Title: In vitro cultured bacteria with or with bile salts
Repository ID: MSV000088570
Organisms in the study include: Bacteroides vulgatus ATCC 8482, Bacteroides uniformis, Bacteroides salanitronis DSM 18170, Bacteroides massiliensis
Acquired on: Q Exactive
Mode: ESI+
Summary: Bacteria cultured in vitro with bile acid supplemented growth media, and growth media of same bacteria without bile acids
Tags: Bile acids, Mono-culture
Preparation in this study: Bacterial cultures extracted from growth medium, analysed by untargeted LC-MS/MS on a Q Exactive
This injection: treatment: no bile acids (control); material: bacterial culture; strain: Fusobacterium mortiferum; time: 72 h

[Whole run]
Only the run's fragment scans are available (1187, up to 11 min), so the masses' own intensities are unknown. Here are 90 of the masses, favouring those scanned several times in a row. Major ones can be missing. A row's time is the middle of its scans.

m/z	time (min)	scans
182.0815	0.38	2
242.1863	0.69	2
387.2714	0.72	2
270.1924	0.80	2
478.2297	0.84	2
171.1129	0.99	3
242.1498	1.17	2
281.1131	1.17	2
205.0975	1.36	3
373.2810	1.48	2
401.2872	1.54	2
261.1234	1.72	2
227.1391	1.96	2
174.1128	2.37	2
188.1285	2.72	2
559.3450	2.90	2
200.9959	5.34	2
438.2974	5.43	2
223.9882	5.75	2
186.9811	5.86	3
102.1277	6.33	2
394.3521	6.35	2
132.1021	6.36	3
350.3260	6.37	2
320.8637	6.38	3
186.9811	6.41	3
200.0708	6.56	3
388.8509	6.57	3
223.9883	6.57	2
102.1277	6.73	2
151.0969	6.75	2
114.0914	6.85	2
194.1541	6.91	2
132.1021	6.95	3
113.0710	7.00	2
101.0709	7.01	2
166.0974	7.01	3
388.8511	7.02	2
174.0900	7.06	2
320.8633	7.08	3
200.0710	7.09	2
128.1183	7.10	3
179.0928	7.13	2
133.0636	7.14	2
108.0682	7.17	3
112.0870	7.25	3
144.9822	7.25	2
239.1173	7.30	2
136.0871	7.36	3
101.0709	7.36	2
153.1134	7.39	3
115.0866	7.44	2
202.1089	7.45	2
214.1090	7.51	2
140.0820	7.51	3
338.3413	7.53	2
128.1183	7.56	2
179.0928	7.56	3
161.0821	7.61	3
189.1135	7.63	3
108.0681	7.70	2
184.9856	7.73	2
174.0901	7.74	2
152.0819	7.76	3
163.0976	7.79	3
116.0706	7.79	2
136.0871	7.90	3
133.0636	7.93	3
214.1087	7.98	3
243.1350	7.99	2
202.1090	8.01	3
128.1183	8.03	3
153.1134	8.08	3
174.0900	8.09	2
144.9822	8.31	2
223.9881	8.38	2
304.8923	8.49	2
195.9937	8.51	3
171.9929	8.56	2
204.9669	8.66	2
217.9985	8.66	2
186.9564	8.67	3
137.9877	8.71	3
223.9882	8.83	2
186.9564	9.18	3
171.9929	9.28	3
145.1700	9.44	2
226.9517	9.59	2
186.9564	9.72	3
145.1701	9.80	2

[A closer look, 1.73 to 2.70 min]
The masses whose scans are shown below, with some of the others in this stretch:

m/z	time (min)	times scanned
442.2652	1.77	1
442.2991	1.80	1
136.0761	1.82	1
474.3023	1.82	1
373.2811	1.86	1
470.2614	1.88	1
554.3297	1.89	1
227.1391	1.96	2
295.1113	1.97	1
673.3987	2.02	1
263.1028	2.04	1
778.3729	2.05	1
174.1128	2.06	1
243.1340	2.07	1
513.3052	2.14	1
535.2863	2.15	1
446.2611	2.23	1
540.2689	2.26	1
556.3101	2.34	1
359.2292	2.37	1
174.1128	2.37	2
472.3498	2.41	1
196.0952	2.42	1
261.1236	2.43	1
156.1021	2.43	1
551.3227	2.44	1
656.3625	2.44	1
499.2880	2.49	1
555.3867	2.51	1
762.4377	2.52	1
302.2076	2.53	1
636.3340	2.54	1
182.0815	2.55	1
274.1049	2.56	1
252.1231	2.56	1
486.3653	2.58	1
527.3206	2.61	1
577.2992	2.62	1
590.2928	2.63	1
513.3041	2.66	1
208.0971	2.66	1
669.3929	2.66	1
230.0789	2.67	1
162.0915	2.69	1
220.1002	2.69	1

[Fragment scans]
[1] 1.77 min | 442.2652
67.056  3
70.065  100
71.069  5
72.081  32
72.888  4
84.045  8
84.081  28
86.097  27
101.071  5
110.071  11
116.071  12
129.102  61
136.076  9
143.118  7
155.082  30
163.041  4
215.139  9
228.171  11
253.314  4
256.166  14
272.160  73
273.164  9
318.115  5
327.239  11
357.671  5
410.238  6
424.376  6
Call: Best ion formula, uncertain: C20H36N5O6+. The call may need more than this one scan. Confidence 0.56.
Peak assignments:
- 327.239 = C16H31N4O3+
- 272.160 = C12H22N3O4+
- 256.166 = C12H22N3O3+
- 228.171 = C11H22N3O2+
- 215.139 = C10H19N2O3+
- 155.082 = C7H11N2O2+
- 143.118 = C7H15N2O+
- 136.076 = C8H10NO+
- 129.102 = C6H13N2O+
- 116.071 = C5H10NO2+
- 110.071 = C5H8N3+
- 101.071 = C4H9N2O+
- 86.097 = C5H12N+
- 84.081 = C5H10N+
- 84.045 = C4H6NO+
- 72.081 = C4H10N+
- 70.065 = C4H8N+

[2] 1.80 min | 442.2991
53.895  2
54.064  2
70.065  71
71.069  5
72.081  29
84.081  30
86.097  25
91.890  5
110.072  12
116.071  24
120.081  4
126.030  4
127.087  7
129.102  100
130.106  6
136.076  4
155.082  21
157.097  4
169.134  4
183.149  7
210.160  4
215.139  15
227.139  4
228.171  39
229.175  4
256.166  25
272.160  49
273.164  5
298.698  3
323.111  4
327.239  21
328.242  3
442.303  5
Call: Low-mass fragments fit 155.082 C7H11N2O2+, 129.102 C6H13N2O+, 127.087 C6H11N2O+, 116.071 C5H10NO2+, 86.097 C5H12N+, 84.081 C5H10N+, 72.081 C4H10N+, 70.065 C4H8N+. No formula scored well. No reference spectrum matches.

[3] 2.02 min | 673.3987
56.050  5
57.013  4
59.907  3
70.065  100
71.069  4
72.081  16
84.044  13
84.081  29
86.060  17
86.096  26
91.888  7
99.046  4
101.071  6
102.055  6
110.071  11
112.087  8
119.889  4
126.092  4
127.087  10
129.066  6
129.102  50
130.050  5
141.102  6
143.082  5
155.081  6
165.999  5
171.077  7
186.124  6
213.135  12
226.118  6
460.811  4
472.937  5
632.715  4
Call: Low-mass fragments fit 171.077 C7H11N2O3+, 141.102 C7H13N2O+, 129.102 C6H13N2O+, 129.066 C5H9N2O2+, 127.087 C6H11N2O+, 112.087 C5H10N3+, 110.071 C5H8N3+, 102.055 C4H8NO2+, 101.071 C4H9N2O+, 86.096 C5H12N+, 86.060 C4H8NO+, 84.081 C5H10N+, 84.044 C4H6NO+, 72.081 C4H10N+, 70.065 C4H8N+. No formula scored well. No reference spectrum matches.

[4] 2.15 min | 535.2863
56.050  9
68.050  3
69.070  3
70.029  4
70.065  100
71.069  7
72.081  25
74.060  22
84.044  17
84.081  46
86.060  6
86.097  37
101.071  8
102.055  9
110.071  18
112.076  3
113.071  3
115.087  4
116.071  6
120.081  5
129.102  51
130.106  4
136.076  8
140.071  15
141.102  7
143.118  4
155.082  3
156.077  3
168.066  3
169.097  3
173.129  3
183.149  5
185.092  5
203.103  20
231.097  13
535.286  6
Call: Likely formula C23H40N6O7 ([M+Na]+, ion C23H40N6NaO7+). This ion alone may not settle the call. Confidence 0.87.
Peak assignments:
- 535.286 = precursor
- 203.103 = C8H15N2O4+
- 185.092 = C8H13N2O3+
- 183.149 = C10H19N2O+
- 141.102 = C7H13N2O+
- 140.071 = C7H10NO2+
- 136.076 = C8H10NO+
- 129.102 = C6H13N2O+
- 120.081 = C8H10N+
- 116.071 = C5H10NO2+
- 110.071 = C5H8N3+
- 102.055 = C4H8NO2+
- 101.071 = C4H9N2O+
- 86.097 = C5H12N+
- 86.060 = C4H8NO+
- 84.081 = C5H10N+
- 84.044 = C4H6NO+
- 74.060 = C3H8NO+
- 72.081 = C4H10N+
- 70.065 = C4H8N+
- 70.029 = C3H4NO+
- 56.050 = C3H6N+

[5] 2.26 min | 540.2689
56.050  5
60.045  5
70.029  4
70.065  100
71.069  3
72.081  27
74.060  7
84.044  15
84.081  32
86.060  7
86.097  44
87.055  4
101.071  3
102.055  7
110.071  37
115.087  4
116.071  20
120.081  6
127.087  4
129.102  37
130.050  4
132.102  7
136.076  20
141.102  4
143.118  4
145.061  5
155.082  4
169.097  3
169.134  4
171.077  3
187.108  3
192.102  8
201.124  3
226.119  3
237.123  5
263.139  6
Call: Best ion formula, uncertain: C24H38N5O9+. Confidence 0.51.
Peak assignments:
- 263.139 = C14H19N2O3+
- 237.123 = C12H17N2O3+
- 192.102 = C11H14NO2+
- 145.061 = C5H9N2O3+
- 141.102 = C7H13N2O+
- 136.076 = C8H10NO+
- 132.102 = C6H14NO2+
- 130.050 = C5H8NO3+
- 129.102 = C6H13N2O+
- 127.087 = C6H11N2O+
- 120.081 = C8H10N+
- 116.071 = C5H10NO2+
- 110.071 = C5H8N3+
- 102.055 = C4H8NO2+
- 86.097 = C5H12N+
- 86.060 = C4H8NO+
- 84.081 = C5H10N+
- 84.044 = C4H6NO+
- 74.060 = C3H8NO+
- 72.081 = C4H10N+
- 70.065 = C4H8N+
- 60.045 = C2H6NO+
- 56.050 = C3H6N+

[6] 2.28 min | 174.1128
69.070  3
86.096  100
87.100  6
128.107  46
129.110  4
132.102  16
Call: [M+H]+ of C8H15NO3; a weak lead is N-acetyl-l-leucine, CC(=O)NC(CC(C)C)C(=O)O or something close to it. Confidence 0.64.
Peak assignments:
- 132.102 = C6H14NO2+ (loss of C2H2O)
- 128.107 = C7H14NO+ (loss of CH2O2)
- 86.096 = C5H12N+ (loss of C3H4O3)

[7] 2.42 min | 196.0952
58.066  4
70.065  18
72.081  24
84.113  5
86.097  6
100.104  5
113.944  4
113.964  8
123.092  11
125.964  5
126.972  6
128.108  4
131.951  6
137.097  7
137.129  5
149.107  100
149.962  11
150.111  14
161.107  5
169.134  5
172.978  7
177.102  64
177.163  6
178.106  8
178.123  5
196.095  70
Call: Elutes with scan 6, and the two masses fit one molecule, C8H15NO3, as [M+H]+ there and [M+Na]+ here. That would make the ion C8H15NNaO3+.

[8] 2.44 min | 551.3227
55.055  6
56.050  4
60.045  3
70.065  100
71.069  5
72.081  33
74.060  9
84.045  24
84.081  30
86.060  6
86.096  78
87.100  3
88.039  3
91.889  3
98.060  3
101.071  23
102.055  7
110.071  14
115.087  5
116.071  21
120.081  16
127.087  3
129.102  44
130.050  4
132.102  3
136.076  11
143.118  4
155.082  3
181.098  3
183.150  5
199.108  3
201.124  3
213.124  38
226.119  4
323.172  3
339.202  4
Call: Low-mass fragments fit 136.076 C8H10NO+, 129.102 C6H13N2O+, 120.081 C8H10N+, 116.071 C5H10NO2+, 115.087 C5H11N2O+, 110.071 C5H8N3+, 102.055 C4H8NO2+, 101.071 C4H9N2O+, 86.096 C5H12N+, 86.060 C4H8NO+, 84.081 C5H10N+, 84.045 C4H6NO+, 74.060 C3H8NO+, 72.081 C4H10N+, 70.065 C4H8N+, 55.055 C4H7+. Tentative formulas, best first: C31H43N4O5+, score 0.09. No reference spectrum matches.

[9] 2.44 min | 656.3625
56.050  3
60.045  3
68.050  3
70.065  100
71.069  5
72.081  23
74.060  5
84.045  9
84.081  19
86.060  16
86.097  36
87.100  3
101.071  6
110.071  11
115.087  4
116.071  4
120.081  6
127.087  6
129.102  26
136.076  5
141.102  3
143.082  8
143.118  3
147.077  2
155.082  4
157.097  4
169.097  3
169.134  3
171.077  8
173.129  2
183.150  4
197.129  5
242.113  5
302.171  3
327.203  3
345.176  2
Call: Low-mass fragments fit 171.077 C7H11N2O3+, 143.082 C6H11N2O2+, 136.076 C8H10NO+, 129.102 C6H13N2O+, 127.087 C6H11N2O+, 120.081 C8H10N+, 110.071 C5H8N3+, 101.071 C4H9N2O+, 86.097 C5H12N+, 86.060 C4H8NO+, 84.081 C5H10N+, 84.045 C4H6NO+, 72.081 C4H10N+, 70.065 C4H8N+. No formula scored well. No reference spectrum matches.

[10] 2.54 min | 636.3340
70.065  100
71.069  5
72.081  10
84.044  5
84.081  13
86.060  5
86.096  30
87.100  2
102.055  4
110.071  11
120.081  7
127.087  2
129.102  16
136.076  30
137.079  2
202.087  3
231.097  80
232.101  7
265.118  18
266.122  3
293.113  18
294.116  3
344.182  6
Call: Likely formula C27H47N7O9 ([M+Na]+, ion C27H47N7NaO9+). This ion alone may not settle the call. Confidence 0.72.
Peak assignments:
- 136.076 = C8H10NO+
- 129.102 = C6H13N2O+
- 120.081 = C8H10N+
- 110.071 = C5H8N3+
- 102.055 = C4H8NO2+
- 86.096 = C5H12N+
- 86.060 = C4H8NO+
- 84.081 = C5H10N+
- 84.044 = C4H6NO+
- 72.081 = C4H10N+
- 70.065 = C4H8N+

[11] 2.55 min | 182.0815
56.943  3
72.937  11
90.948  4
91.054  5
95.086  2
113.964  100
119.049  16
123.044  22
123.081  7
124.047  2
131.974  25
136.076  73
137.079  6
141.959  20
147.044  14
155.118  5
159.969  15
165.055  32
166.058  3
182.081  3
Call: Composition C9H12NO3+; not identified further. Much of the strong signal is not assigned to this ion.

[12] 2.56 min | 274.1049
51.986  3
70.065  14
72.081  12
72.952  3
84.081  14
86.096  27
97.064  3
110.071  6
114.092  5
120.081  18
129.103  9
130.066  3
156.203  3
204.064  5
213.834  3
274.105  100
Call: Best ion formula, uncertain: C13H17NNaO4+. Confidence 0.63.
Peak assignments:
- 274.105 = precursor
- 204.064 = C9H11NNaO3+ (loss of C4H6O)
- 130.066 = C9H8N+
- 120.081 = C8H10N+
- 114.092 = C6H12NO+
- 97.064 = C6H9O+
- 86.096 = C5H12N+
- 84.081 = C5H10N+
- 72.081 = C4H10N+
- 70.065 = C4H8N+

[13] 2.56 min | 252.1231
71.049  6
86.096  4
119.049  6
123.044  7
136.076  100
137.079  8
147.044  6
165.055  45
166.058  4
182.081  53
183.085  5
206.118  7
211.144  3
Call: [M+H]+, C13H17NO4, CCCC(=O)NC(Cc1ccc(O)cc1)C(=O)O, Tyr-C4:0 [level 2].
Peak assignments:
- 206.118 = C12H16NO2+ (loss of CH2O2)
- 182.081 = C9H12NO3+ from *NC(Cc1ccc(O)cc1)C(=O)O
- 165.055 = C9H9O3+ from *C(Cc1ccc(O)cc1)C(=O)O
- 147.044 = C9H7O2+
- 136.076 = C8H10NO+ tyrosine immonium
- 123.044 = C7H7O2+
- 119.049 = C8H7O+
- 71.049 = C4H7O+ from *C(=O)CCC

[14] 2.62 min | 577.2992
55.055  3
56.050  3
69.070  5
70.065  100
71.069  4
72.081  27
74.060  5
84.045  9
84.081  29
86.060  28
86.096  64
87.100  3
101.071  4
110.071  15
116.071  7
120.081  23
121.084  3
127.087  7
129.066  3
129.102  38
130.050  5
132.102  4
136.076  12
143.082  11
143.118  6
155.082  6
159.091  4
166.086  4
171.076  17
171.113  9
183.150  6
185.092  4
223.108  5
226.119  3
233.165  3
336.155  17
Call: Best ion formula, uncertain: C27H41N6O8+. The call may need more than this one scan. Confidence 0.56.
Peak assignments:
- 336.155 = C16H22N3O5+
- 223.108 = C11H15N2O3+
- 183.150 = C10H19N2O+
- 171.113 = C8H15N2O2+
- 171.076 = C7H11N2O3+
- 155.082 = C7H11N2O2+
- 143.118 = C7H15N2O+
- 143.082 = C6H11N2O2+
- 136.076 = C8H10NO+
- 130.050 = C5H8NO3+
- 129.102 = C6H13N2O+
- 127.087 = C6H11N2O+
- 120.081 = C8H10N+
- 116.071 = C5H10NO2+
- 110.071 = C5H8N3+
- 101.071 = C4H9N2O+
- 86.096 = C5H12N+
- 86.060 = C4H8NO+
- 84.081 = C5H10N+
- 84.045 = C4H6NO+
- 74.060 = C3H8NO+
- 72.081 = C4H10N+
- 70.065 = C4H8N+
- 69.070 = C5H9+

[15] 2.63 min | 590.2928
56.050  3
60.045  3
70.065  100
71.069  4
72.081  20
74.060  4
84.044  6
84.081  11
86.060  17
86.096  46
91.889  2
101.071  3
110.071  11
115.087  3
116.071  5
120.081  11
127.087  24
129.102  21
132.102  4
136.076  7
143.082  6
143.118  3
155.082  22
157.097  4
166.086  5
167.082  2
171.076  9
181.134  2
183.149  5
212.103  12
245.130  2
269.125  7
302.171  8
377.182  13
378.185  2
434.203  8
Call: Best ion formula, uncertain: C27H40N7O8+. Confidence 0.55.
Peak assignments:
- 434.203 = C20H28N5O6+
- 377.182 = C18H25N4O5+
- 302.171 = C13H24N3O5+
- 212.103 = C9H14N3O3+
- 183.149 = C10H19N2O+
- 171.076 = C7H11N2O3+
- 166.086 = C9H12NO2+
- 155.082 = C7H11N2O2+
- 143.082 = C6H11N2O2+
- 136.076 = C8H10NO+
- 132.102 = C6H14NO2+
- 129.102 = C6H13N2O+
- 127.087 = C6H11N2O+
- 120.081 = C8H10N+
- 116.071 = C5H10NO2+
- 110.071 = C5H8N3+
- 86.096 = C5H12N+
- 86.060 = C4H8NO+
- 84.081 = C5H10N+
- 84.044 = C4H6NO+
- 72.081 = C4H10N+
- 70.065 = C4H8N+

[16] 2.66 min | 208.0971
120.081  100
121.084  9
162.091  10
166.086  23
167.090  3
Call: Level 2: N-acetylphenylalanine | C11H13NO3 | [M+H]+ | CC(O)=NC(Cc1ccccc1)C(=O)O.
Peak assignments:
- 166.086 = C9H12NO2+ (loss of C2H2O)
- 162.091 = C10H12NO+ (loss of CH2O2)
- 120.081 = C8H10N+ phenylalanine immonium

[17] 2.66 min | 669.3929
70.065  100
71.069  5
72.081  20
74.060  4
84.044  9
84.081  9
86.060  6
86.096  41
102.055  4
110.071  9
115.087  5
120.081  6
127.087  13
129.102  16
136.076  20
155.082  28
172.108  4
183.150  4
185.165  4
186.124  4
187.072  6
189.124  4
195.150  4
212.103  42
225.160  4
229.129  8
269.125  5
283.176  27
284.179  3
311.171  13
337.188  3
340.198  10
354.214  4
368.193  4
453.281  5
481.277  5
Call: Low-mass fragments fit 155.082 C7H11N2O2+, 136.076 C8H10NO+, 129.102 C6H13N2O+, 127.087 C6H11N2O+, 120.081 C8H10N+, 110.071 C5H8N3+, 86.096 C5H12N+, 86.060 C4H8NO+, 84.081 C5H10N+, 84.044 C4H6NO+, 72.081 C4H10N+, 70.065 C4H8N+. No formula scored well. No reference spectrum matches.

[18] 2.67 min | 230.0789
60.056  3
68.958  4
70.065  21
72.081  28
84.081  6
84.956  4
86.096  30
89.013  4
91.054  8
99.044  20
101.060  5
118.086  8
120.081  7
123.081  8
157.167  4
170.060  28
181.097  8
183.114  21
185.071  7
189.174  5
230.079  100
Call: Comes out with scan 16, and the two masses fit one molecule, C11H13NO3, as [M+H]+ there and [M+Na]+ here. That would make the ion C11H13NNaO3+.
Peak assignments:
- 230.079 = precursor
- 170.060 = C11H8NO+
- 123.081 = C8H11O+
- 120.081 = C8H10N+
- 101.060 = C5H9O2+
- 99.044 = C5H7O2+
- 91.054 = C7H7+
- 84.081 = C5H10N+
- 72.081 = C4H10N+
- 70.065 = C4H8N+

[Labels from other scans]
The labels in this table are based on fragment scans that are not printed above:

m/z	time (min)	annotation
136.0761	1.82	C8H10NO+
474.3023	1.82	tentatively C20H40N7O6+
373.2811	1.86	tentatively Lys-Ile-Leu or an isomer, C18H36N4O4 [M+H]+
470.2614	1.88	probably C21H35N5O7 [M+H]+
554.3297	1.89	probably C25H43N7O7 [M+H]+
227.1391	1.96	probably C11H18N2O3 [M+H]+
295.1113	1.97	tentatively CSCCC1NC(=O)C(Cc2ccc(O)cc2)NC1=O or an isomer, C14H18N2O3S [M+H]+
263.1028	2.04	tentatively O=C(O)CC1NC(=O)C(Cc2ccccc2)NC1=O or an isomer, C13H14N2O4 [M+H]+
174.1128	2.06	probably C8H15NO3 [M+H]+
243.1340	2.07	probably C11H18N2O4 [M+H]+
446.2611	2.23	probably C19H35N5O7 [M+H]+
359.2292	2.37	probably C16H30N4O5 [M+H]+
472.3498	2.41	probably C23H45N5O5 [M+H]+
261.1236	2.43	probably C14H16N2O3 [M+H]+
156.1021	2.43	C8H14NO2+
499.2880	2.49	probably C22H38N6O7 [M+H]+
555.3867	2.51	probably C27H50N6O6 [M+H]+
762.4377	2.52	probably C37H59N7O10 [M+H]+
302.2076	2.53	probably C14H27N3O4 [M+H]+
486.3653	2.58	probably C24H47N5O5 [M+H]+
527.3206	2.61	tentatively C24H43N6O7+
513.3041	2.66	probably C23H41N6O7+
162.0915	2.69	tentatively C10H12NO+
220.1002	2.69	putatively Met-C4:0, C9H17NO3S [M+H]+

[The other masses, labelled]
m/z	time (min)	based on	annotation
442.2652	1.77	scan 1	tentatively C20H36N5O6+
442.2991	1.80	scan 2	no label
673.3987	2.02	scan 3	no label
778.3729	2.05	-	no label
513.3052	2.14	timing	probably [M+H]+ of the molecule that gives 535.2863 (C23H40N6O7)
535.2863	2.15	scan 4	probably C23H40N6O7 [M+Na]+
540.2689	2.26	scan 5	tentatively C24H38N5O9+
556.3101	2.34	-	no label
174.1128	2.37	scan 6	tentatively N-acetyl-l-leucine or an isomer, C8H15NO3 [M+H]+
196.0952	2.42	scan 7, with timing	probably [M+Na]+ of the molecule that gives 174.1128 (tentatively N-acetyl-l-leucine or an isomer)
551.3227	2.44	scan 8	no label
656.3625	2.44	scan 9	no label
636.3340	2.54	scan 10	probably C27H47N7O9 [M+Na]+
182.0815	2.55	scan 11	probably C9H12NO3+ (the spectrum may be mixed)
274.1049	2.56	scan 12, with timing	probably [M+Na]+ of the molecule that gives 252.1231 (putatively Tyr-C4:0)
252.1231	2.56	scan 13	putatively Tyr-C4:0, C13H17NO4 [M+H]+
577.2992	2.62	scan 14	tentatively C27H41N6O8+
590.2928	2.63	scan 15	tentatively C27H40N7O8+
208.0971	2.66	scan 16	putatively N-acetylphenylalanine, C11H13NO3 [M+H]+
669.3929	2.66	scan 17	no label
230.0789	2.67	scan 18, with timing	probably [M+Na]+ of the molecule that gives 208.0971 (putatively N-acetylphenylalanine)

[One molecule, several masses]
- At 2.15 min, 2 masses probably come from one molecule, C23H40N6O7: 535.2863 [M+Na]+ and 513.3052 [M+H]+.
- At 2.37 min, 2 masses probably come from one molecule, tentatively N-acetyl-l-leucine or an isomer (C8H15NO3): 174.1128 [M+H]+ and 196.0952 [M+Na]+.
- At 2.56 min, 2 masses probably come from one molecule, putatively Tyr-C4:0 (C13H17NO4): 252.1231 [M+H]+ and 274.1049 [M+Na]+.
- At 2.66 min, 2 masses probably come from one molecule, putatively N-acetylphenylalanine (C11H13NO3): 208.0971 [M+H]+ and 230.0789 [M+Na]+.